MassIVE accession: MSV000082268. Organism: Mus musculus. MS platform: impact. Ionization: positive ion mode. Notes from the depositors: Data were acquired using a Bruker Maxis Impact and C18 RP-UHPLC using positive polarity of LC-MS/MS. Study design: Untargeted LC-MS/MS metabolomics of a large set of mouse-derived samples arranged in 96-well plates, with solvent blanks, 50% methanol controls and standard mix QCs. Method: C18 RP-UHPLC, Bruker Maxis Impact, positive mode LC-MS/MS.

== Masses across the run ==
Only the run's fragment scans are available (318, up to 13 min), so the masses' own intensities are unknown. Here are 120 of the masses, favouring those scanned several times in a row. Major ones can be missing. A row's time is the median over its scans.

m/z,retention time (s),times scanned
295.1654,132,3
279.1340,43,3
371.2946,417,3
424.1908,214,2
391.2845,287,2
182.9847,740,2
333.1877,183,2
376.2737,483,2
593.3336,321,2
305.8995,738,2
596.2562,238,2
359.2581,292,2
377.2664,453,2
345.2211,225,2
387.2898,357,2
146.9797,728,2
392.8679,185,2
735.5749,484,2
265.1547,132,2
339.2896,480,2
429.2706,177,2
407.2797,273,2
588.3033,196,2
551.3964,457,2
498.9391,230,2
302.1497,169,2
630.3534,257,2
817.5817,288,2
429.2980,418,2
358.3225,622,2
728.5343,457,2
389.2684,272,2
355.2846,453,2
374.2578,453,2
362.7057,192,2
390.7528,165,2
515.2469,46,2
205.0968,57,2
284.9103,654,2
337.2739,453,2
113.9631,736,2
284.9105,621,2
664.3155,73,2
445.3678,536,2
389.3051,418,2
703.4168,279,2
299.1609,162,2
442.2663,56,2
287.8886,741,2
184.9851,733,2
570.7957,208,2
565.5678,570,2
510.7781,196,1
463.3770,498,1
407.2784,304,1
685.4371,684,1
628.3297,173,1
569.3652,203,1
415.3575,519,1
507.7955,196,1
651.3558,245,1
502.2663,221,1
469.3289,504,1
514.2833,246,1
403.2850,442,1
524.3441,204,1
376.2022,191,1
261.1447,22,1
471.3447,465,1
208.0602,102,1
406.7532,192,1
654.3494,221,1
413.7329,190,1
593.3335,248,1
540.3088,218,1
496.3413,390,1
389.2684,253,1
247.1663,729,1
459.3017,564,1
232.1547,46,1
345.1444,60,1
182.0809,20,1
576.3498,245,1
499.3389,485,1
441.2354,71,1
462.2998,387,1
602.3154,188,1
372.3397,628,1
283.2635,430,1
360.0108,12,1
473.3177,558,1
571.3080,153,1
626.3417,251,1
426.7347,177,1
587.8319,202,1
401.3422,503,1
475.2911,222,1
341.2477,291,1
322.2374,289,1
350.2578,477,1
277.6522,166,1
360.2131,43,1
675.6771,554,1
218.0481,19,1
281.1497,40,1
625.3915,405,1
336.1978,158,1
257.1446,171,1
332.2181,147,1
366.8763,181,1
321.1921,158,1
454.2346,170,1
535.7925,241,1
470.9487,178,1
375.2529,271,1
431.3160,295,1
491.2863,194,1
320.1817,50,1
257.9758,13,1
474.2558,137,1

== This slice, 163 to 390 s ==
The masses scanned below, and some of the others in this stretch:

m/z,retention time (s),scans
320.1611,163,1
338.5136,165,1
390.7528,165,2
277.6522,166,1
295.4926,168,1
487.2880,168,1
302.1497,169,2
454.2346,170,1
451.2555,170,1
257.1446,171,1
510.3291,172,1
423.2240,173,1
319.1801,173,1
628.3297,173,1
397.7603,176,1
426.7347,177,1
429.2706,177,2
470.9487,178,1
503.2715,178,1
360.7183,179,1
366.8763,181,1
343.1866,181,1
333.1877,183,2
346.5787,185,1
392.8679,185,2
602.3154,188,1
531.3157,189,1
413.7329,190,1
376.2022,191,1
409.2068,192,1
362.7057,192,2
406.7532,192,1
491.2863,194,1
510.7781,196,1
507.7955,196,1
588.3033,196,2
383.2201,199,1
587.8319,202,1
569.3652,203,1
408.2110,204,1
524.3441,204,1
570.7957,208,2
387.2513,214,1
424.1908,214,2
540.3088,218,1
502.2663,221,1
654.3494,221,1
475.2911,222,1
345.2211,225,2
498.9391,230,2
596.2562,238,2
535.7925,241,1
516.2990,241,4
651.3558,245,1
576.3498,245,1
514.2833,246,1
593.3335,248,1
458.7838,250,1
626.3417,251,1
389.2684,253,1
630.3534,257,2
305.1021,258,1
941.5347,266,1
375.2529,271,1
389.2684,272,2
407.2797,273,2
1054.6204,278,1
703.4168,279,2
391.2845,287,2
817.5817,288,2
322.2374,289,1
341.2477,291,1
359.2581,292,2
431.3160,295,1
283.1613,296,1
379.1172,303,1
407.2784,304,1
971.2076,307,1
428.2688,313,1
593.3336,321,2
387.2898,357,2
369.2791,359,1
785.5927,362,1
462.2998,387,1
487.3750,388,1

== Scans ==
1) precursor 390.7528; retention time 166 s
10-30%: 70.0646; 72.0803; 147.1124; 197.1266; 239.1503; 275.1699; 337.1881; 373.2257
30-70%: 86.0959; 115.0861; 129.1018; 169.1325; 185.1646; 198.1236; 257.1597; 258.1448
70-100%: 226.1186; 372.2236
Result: By mass alone: 147.1124 C6H15N2O2+, 129.1018 C6H13N2O+, 115.0861 C5H11N2O+, 86.0959 C5H12N+, 72.0803 C4H10N+, 70.0646 C4H8N+.

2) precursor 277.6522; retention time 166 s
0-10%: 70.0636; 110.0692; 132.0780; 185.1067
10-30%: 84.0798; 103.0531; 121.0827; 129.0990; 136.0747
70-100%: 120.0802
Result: Not annotated.

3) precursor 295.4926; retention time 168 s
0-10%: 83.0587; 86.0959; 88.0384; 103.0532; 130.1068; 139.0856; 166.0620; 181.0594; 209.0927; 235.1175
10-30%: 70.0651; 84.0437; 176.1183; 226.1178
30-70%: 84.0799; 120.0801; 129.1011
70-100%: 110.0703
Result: By mass alone: 88.0384 C3H6NO2+, 86.0959 C5H12N+, 84.0799 C5H10N+, 84.0437 C4H6NO+, 70.0651 C4H8N+.

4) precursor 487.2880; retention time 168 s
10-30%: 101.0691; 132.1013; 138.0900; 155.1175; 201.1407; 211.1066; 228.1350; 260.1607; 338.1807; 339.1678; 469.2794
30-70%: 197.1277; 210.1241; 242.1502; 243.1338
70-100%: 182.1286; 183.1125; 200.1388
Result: By mass alone: 155.1175 C8H15N2O+, 132.1013 C6H14NO2+. Tentative formulas, best first: C21H39N6O7+ 0.26.

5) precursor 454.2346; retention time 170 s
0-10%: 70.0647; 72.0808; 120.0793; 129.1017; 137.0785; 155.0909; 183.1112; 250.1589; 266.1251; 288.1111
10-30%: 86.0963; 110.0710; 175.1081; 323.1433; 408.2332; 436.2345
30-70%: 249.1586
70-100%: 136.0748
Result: By mass alone: 129.1017 C6H13N2O+, 86.0963 C5H12N+, 72.0808 C4H10N+, 70.0647 C4H8N+.

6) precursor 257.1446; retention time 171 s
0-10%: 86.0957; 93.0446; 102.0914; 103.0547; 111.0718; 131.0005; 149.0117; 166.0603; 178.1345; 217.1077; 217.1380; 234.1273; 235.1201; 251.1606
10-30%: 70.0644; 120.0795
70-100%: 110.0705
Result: By mass alone: 102.0914 C5H12NO+, 93.0446 C5H5N2+, 86.0957 C5H12N+, 70.0644 C4H8N+.

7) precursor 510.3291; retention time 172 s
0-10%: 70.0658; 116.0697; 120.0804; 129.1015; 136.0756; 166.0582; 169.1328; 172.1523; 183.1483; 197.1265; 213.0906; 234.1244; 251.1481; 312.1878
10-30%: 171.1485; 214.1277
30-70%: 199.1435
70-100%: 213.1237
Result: Ion formula C25H44N5O6+; adduct and structure open.

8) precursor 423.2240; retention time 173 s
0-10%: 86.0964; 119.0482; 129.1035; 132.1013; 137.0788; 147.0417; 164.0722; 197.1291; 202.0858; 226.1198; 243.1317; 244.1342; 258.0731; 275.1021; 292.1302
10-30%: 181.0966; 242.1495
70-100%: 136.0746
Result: Likely formula C20H30N4O6 ([M+H]+, ion C20H31N4O6+). A better scan would help confirm this.
Peaks: 86.0964 = C5H12N+; 119.0482 = C8H7O+; 132.1013 = C6H14NO2+; 136.0746 = C8H10NO+; 181.0966 = C9H13N2O2+; 202.0858 = C12H12NO2+; 242.1495 = C11H20N3O3+; 243.1317 = C11H19N2O4+
Chance of each structure for C20H30N4O6 [M+H]+: NCCCCN(CCCN)C(=O)C(Cc1ccc(O)cc1)NC(=O)C1OC1C(=O)O (10%); Tyr-Gln-Leu, CC(C)CC(NC(=O)C(CCC(N)=O)NC(=O)C(N)Cc1ccc(O)cc1)C(=O)O (7%); Gln-Tyr-Ile, CCC(C)C(NC(=O)C(Cc1ccc(O)cc1)NC(=O)C(N)CCC(N)=O)C(=O)O (3%); not listed (80%)

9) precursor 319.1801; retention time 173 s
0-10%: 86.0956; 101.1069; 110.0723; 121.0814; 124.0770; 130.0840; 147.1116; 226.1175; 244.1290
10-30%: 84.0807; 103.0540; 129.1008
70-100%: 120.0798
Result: Tentative formulas, best first: C21H23N2O+ 0.66. Top candidate: [M+H]+ of C21H22N2O. Assuming C21H23N2O+: assigned ions: 129.1008 C6H13N2O+, 120.0798 C8H10N+, 103.0540 C8H7+, 86.0956 C5H12N+, 84.0807 C5H10N+.

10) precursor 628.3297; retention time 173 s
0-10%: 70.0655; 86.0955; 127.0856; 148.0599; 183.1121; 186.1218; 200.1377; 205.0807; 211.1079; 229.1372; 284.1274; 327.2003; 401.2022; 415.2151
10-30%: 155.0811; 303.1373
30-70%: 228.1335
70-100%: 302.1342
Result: Likely formula C27H45N7O10 ([M+H]+, ion C27H46N7O10+).
Peaks: 86.0955 = C5H12N+; 155.0811 = C7H11N2O2+; 200.1377 = C9H18N3O2+; 205.0807 = C7H13N2O5+; 228.1335 = C10H18N3O3+; 401.2022 = C17H29N4O7+

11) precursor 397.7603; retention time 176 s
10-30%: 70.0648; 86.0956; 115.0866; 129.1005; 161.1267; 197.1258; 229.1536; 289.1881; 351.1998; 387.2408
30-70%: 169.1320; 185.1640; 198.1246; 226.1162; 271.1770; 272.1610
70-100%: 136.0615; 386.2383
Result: By mass alone: 115.0866 C5H11N2O+, 86.0956 C5H12N+, 70.0648 C4H8N+.

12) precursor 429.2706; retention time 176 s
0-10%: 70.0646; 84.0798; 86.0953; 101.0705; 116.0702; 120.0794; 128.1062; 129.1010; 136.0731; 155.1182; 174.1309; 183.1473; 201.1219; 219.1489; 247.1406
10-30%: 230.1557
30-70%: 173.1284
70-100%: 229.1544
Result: Likely formula C20H36N4O6 ([M+H]+, ion C20H37N4O6+).
Peaks: 70.0646 = C4H8N+; 120.0794 = C8H10N+; 128.1062 = C7H14NO+; 129.1010 = C6H13N2O+; 173.1284 = C8H17N2O2+; 201.1219 = C9H17N2O3+; 219.1489 = C13H19N2O+; 229.1544 = C11H21N2O3+
Chance of each structure for C20H36N4O6 [M+H]+: CCC(C)C(NC(=O)C1CCCN1C(=O)C(NC(=O)C(N)C(C)O)C(C)C)C(=O)O (in silico) (7%); CC(C)CC(NC(=O)C1CCCN1C(=O)C(NC(=O)C(N)C(C)O)C(C)C)C(=O)O (in silico) (6%); not listed (87%)

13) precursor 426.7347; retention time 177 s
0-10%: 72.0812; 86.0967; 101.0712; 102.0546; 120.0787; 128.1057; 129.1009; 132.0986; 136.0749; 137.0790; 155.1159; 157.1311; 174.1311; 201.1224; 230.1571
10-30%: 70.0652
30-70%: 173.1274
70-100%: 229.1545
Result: By mass alone: 136.0749 C8H10NO+, 70.0652 C4H8N+.

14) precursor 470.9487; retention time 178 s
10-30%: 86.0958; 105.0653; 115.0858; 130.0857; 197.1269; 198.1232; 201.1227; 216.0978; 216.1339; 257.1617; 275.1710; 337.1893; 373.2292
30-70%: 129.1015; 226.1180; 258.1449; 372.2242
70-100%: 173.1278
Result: By mass alone: 173.1278 C8H17N2O2+, 130.0857 C6H12NO2+, 129.1015 C6H13N2O+, 115.0858 C5H11N2O+, 105.0653 C3H9N2O2+, 86.0958 C5H12N+.

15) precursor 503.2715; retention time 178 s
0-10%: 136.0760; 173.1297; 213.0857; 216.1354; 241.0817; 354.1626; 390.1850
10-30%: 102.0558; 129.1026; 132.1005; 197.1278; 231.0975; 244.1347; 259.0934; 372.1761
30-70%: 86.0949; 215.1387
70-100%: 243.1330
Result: Tentatively CC(C)CC(N)C(=O)NC(CCC(=O)O)C(=O)NC(CCC(=O)O)C(=O)NC(CC(C)C)C(=O)O or a related isomer (C22H38N4O9, [M+H]+). Class: Polypeptides.
Peaks: 132.1005 = C6H14NO2+; 136.0760 = C8H10NO+; 197.1278 = C10H17N2O2+; 213.0857 = C9H13N2O4+; 215.1387 = C10H19N2O3+; 241.0817 = C10H13N2O5+; 243.1330 = C11H19N2O4+; 259.0934 = C13H13N3O3+•; 390.1850 = C16H28N3O8+
Chance of each structure for C22H38N4O9 [M+H]+: CC(C)CC(N)C(=O)NC(CCC(=O)O)C(=O)NC(CCC(=O)O)C(=O)NC(CC(C)C)C(=O)O (34%); not listed (66%)

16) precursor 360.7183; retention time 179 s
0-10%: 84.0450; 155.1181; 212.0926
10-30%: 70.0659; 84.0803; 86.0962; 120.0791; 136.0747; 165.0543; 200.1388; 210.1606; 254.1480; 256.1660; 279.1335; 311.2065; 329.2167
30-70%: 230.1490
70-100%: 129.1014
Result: By mass alone: 129.1014 C6H13N2O+, 86.0962 C5H12N+, 84.0803 C5H10N+.

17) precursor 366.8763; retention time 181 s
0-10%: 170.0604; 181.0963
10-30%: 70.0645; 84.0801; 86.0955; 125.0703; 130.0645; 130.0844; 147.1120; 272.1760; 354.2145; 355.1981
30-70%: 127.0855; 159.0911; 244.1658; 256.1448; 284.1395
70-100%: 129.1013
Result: By mass alone: 159.0911 C10H11N2+, 147.1120 C6H15N2O2+, 130.0645 C9H8N+, 125.0703 C6H9N2O+, 86.0955 C5H12N+, 84.0801 C5H10N+, 70.0645 C4H8N+.

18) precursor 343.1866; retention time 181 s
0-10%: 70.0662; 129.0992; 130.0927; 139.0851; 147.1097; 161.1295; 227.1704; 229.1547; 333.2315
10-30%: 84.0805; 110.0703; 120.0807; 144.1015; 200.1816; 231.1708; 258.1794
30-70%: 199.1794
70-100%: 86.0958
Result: Tentative composition C16H27N2O6+. This ion alone may not settle the call.
Peaks: 84.0805 = C5H10N+; 86.0958 = C5H12N+; 120.0807 = C8H10N+; 139.0851 = C7H11N2O+; 144.1015 = C7H14NO2+; 199.1794 = C11H23N2O+

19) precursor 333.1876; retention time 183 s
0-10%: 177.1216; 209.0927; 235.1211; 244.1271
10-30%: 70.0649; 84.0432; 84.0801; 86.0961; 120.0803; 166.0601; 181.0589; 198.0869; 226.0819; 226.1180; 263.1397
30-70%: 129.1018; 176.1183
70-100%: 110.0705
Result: By mass alone: 129.1018 C6H13N2O+, 120.0803 C8H10N+, 110.0705 C5H8N3+, 86.0961 C5H12N+, 84.0801 C5H10N+, 70.0649 C4H8N+.

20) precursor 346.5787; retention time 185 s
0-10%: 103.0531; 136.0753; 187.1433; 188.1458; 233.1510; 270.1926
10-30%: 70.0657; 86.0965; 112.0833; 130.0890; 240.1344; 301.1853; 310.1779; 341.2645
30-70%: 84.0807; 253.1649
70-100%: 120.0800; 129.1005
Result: By mass alone: 136.0753 C8H10NO+, 120.0800 C8H10N+, 103.0531 C8H7+, 86.0965 C5H12N+, 84.0807 C5H10N+.

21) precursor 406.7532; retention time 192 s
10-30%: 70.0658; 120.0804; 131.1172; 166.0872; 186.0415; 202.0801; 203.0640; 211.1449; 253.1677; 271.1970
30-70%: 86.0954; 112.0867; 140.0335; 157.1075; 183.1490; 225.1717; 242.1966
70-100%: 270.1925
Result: By mass alone: 157.1075 C6H13N4O+, 140.0335 C6H6NO3+, 131.1172 C6H15N2O+, 120.0804 C8H10N+, 86.0954 C5H12N+.

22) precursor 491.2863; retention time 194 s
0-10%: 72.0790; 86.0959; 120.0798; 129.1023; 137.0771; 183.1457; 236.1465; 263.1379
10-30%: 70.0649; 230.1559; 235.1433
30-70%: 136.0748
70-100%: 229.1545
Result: Ion formula C25H39N4O6+; adduct and structure open. Class: Carboxylic acids and derivatives.
Peaks: 70.0649 = C4H8N+; 136.0748 = C8H10NO+; 229.1545 = C11H21N2O3+; 235.1433 = C13H19N2O2+

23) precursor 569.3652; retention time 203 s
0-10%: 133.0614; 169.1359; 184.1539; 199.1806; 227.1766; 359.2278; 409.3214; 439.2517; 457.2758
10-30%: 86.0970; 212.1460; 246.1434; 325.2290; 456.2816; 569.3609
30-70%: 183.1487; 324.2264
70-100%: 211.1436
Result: Likely formula C27H48N6O7 ([M+H]+, ion C27H49N6O7+). Class: Polypeptides.
Peaks: 86.0970 = C5H12N+; 183.1487 = C10H19N2O+; 211.1436 = C11H19N2O2+; 246.1434 = C10H20N3O4+; 324.2264 = C17H30N3O3+; 359.2278 = C16H31N4O5+; 439.2517 = C21H35N4O6+; 457.2758 = C20H37N6O6+; 569.3609 = C27H49N6O7+ (precursor)

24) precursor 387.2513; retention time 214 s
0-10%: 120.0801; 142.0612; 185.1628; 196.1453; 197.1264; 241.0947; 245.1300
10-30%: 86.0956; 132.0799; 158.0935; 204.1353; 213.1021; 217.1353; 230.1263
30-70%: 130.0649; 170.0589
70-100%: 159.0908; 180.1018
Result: By mass alone: 159.0908 C10H11N2+, 132.0799 C9H10N+, 130.0649 C9H8N+, 120.0801 C8H10N+, 86.0956 C5H12N+.

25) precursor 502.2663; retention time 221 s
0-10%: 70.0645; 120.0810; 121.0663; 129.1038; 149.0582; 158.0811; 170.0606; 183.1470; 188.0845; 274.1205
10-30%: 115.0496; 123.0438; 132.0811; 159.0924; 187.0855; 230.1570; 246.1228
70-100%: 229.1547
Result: Ion formula C25H36N5O6+; adduct and structure open.

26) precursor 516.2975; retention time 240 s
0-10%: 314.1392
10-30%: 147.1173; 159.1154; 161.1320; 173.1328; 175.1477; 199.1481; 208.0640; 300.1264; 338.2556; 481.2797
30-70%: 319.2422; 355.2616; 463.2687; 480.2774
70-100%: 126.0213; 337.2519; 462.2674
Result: Likely formula C26H45NO7S ([M+H]+, ion C26H46NO7S+). Class: Steroids and steroid derivatives.
Peaks: 126.0213 = C2H8NO3S+; 159.1154 = C12H15+; 161.1320 = C12H17+; 175.1477 = C13H19+; 199.1481 = C15H19+; 314.1392 = C15H24NO4S+; 337.2519 = C24H33O+; 355.2616 = C24H35O2+; 480.2774 = C26H42NO5S+

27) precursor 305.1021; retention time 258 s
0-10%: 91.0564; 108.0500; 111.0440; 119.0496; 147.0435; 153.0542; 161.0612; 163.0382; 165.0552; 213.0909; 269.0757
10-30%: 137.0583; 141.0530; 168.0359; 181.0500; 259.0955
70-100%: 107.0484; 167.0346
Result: Precursor loses CH2O2 to 259.0955. By mass alone: 153.0542 C8H9O3+.

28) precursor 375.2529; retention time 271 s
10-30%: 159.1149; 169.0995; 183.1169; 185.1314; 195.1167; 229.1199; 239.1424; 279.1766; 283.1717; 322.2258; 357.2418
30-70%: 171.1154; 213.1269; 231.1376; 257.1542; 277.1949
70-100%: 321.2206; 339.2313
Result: Ion formula C23H35O4+; adduct and structure open. Class: Steroids and steroid derivatives.
Peaks: 169.0995 = C13H13+; 171.1154 = C13H15+; 183.1169 = C14H15+; 185.1314 = C14H17+; 195.1167 = C15H15+; 213.1269 = C15H17O+; 231.1376 = C15H19O2+; 277.1949 = C21H25+; 321.2206 = C23H29O+; 339.2313 = C23H31O2+; 357.2418 = C23H33O3+
Chance of each structure: CC(CC(=O)O)C1CCC2C3C(=O)CC4CC(O)CCC4(C)C3CC(O)C12C as [M+H-H2O]+ (40%); CC12CCC(O)CC1CCC1C2CC(O)C2(C)C(C3=CC(=O)OC3)CCC12 as [M+H]+ (7%); Digitoxigenin, CC12CCC(O)CC1CCC1C2CCC2(C)C(C3=CC(=O)OC3)CCC12O as [M+H]+ (4%); CC12CCC(O)CC1CC(=O)C1C2CC(O)C2(C)C(CCCC(=O)O)CCC12 as [M+H-H2O]+ (3%); not listed (46%)

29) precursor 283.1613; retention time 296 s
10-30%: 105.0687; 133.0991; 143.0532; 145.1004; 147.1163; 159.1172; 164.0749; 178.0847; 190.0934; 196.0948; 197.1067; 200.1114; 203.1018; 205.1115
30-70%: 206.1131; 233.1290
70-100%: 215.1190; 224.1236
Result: Unknown.

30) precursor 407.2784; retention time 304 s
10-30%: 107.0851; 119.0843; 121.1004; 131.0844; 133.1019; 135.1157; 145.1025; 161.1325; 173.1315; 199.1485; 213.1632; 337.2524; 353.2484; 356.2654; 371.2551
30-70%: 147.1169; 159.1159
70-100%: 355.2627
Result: Ion formula C24H39O5+; adduct and structure open. Class: Steroids and steroid derivatives.
Peaks: 107.0851 = C8H11+; 119.0843 = C9H11+; 121.1004 = C9H13+; 131.0844 = C10H11+; 135.1157 = C10H15+; 147.1169 = C11H15+; 159.1159 = C12H15+; 161.1325 = C12H17+; 173.1315 = C13H17+; 213.1632 = C16H21+; 371.2551 = C24H35O3+

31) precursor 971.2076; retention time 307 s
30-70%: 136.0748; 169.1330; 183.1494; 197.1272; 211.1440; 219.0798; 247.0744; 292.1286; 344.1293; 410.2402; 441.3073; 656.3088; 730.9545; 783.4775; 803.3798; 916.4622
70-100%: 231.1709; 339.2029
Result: By mass alone: 169.1330 C9H17N2O+, 136.0748 C8H10NO+.

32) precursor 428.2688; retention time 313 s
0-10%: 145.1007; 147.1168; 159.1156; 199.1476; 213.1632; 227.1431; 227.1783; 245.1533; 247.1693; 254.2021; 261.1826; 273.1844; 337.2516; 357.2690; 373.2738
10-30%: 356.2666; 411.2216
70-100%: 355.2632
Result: By mass alone: 159.1156 C12H15+, 147.1168 C11H15+.

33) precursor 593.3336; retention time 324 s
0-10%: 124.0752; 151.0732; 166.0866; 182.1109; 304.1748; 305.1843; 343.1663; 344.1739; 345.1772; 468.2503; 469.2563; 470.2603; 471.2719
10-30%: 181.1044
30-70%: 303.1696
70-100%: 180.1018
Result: Tentatively Urobilinogen, CCC1=C(C)C(Cc2[nH]c(Cc3[nH]c(CC4NC(=O)C(C)=C4CC)c(C)c3CCC(=O)O)c(CCC(=O)O)c2C)NC1=O (C33H44N4O6, [M+H]+). Class: Tetrapyrroles and derivatives.
Peaks: 124.0752 = C7H10NO+; 180.1018 = C10H14NO2+; 303.1696 = C17H23N2O3+; 344.1739 = C22H22N3O+; 468.2503 = C31H34NO3+
Chance of each structure for C33H44N4O6 [M+H]+: Urobilinogen, CCC1=C(C)C(Cc2[nH]c(Cc3[nH]c(CC4NC(=O)C(C)=C4CC)c(C)c3CCC(=O)O)c(CCC(=O)O)c2C)NC1=O (65%); CCC1=C(C)C(Cc2[nH]c(Cc3[nH]c(CC4NC(=O)C(CC)=C4C)c(C)c3CCC(=O)O)c(CCC(=O)O)c2C)NC1=O (6%); not listed (29%)

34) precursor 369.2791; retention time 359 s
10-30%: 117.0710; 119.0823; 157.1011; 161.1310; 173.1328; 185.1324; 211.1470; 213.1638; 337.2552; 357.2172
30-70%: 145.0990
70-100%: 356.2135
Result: Ion formula C25H37O2+; adduct and structure open. A better scan would help confirm this.

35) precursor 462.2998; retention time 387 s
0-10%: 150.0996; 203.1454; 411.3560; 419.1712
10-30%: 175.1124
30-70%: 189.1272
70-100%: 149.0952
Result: Tentative composition C23H45NO6P+. A better scan would help confirm this.
Peaks: 149.0952 = C10H13O+; 189.1272 = C13H17O+

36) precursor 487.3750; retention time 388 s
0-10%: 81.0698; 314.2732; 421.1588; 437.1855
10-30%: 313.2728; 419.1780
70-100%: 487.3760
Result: Tentative composition C29H52NaO4+. This ion alone may not settle the call.
Peaks: 81.0698 = C6H9+; 313.2728 = C19H37O3+; 487.3760 = C29H52NaO4+ (precursor)

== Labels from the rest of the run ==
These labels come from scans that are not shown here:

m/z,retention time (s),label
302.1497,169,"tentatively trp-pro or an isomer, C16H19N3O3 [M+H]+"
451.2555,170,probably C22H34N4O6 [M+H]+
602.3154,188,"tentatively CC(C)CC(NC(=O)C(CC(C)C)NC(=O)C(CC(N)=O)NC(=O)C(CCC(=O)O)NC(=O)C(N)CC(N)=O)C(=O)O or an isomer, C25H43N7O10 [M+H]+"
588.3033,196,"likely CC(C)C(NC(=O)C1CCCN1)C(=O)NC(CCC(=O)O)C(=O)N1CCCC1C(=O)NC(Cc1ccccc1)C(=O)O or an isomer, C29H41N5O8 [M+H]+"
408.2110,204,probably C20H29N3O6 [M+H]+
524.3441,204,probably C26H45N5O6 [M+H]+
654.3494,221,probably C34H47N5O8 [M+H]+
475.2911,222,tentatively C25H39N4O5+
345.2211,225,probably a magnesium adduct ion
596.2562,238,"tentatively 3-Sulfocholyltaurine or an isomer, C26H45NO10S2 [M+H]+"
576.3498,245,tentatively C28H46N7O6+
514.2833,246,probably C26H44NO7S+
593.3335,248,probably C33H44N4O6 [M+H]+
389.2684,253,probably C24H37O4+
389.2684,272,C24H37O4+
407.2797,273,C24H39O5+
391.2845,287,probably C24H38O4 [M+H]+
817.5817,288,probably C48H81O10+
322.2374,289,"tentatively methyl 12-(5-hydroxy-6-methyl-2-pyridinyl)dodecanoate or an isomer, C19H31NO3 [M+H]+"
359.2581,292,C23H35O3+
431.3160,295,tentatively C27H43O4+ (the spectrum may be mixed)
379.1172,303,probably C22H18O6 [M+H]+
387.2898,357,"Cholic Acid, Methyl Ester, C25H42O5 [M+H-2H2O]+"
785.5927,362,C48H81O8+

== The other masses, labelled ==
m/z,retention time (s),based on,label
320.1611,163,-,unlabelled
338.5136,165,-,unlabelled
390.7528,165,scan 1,unlabelled
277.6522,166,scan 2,unlabelled
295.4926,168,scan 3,unlabelled
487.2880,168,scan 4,unlabelled
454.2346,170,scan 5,unlabelled
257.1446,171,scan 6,unlabelled
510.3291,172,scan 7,probably C25H44N5O6+
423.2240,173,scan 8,probably C20H30N4O6 [M+H]+
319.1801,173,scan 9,unlabelled
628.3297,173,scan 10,probably C27H45N7O10 [M+H]+
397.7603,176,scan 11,unlabelled
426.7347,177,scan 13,unlabelled
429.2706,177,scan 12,probably C20H36N4O6 [M+H]+
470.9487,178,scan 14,unlabelled
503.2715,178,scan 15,"tentatively CC(C)CC(N)C(=O)NC(CCC(=O)O)C(=O)NC(CCC(=O)O)C(=O)NC(CC(C)C)C(=O)O or an isomer, C22H38N4O9 [M+H]+"
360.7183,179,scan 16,unlabelled
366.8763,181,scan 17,unlabelled
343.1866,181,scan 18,tentatively C16H27N2O6+
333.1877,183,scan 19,unlabelled
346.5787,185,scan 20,unlabelled
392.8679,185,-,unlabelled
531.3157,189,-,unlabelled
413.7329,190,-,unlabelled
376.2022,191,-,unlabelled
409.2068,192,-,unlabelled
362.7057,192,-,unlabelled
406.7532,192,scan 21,unlabelled
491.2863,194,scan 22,C25H39N4O6+
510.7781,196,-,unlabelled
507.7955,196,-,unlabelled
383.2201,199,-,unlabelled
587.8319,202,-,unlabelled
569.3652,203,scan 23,probably C27H48N6O7 [M+H]+
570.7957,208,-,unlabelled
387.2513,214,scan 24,unlabelled
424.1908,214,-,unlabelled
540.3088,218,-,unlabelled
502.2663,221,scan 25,probably C25H36N5O6+
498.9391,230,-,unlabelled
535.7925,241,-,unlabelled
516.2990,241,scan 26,probably C26H45NO7S [M+H]+
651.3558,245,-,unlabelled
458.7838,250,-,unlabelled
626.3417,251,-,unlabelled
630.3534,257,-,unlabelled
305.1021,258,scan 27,unlabelled
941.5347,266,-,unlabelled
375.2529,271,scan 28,C23H35O4+
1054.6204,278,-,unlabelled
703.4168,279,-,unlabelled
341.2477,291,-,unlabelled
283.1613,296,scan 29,unlabelled
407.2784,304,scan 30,C24H39O5+
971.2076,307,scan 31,unlabelled
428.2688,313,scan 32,unlabelled
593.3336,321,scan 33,"tentatively Urobilinogen, C33H44N4O6 [M+H]+"
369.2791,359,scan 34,probably C25H37O2+
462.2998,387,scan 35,tentatively C23H45NO6P+
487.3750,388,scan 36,tentatively C29H52NaO4+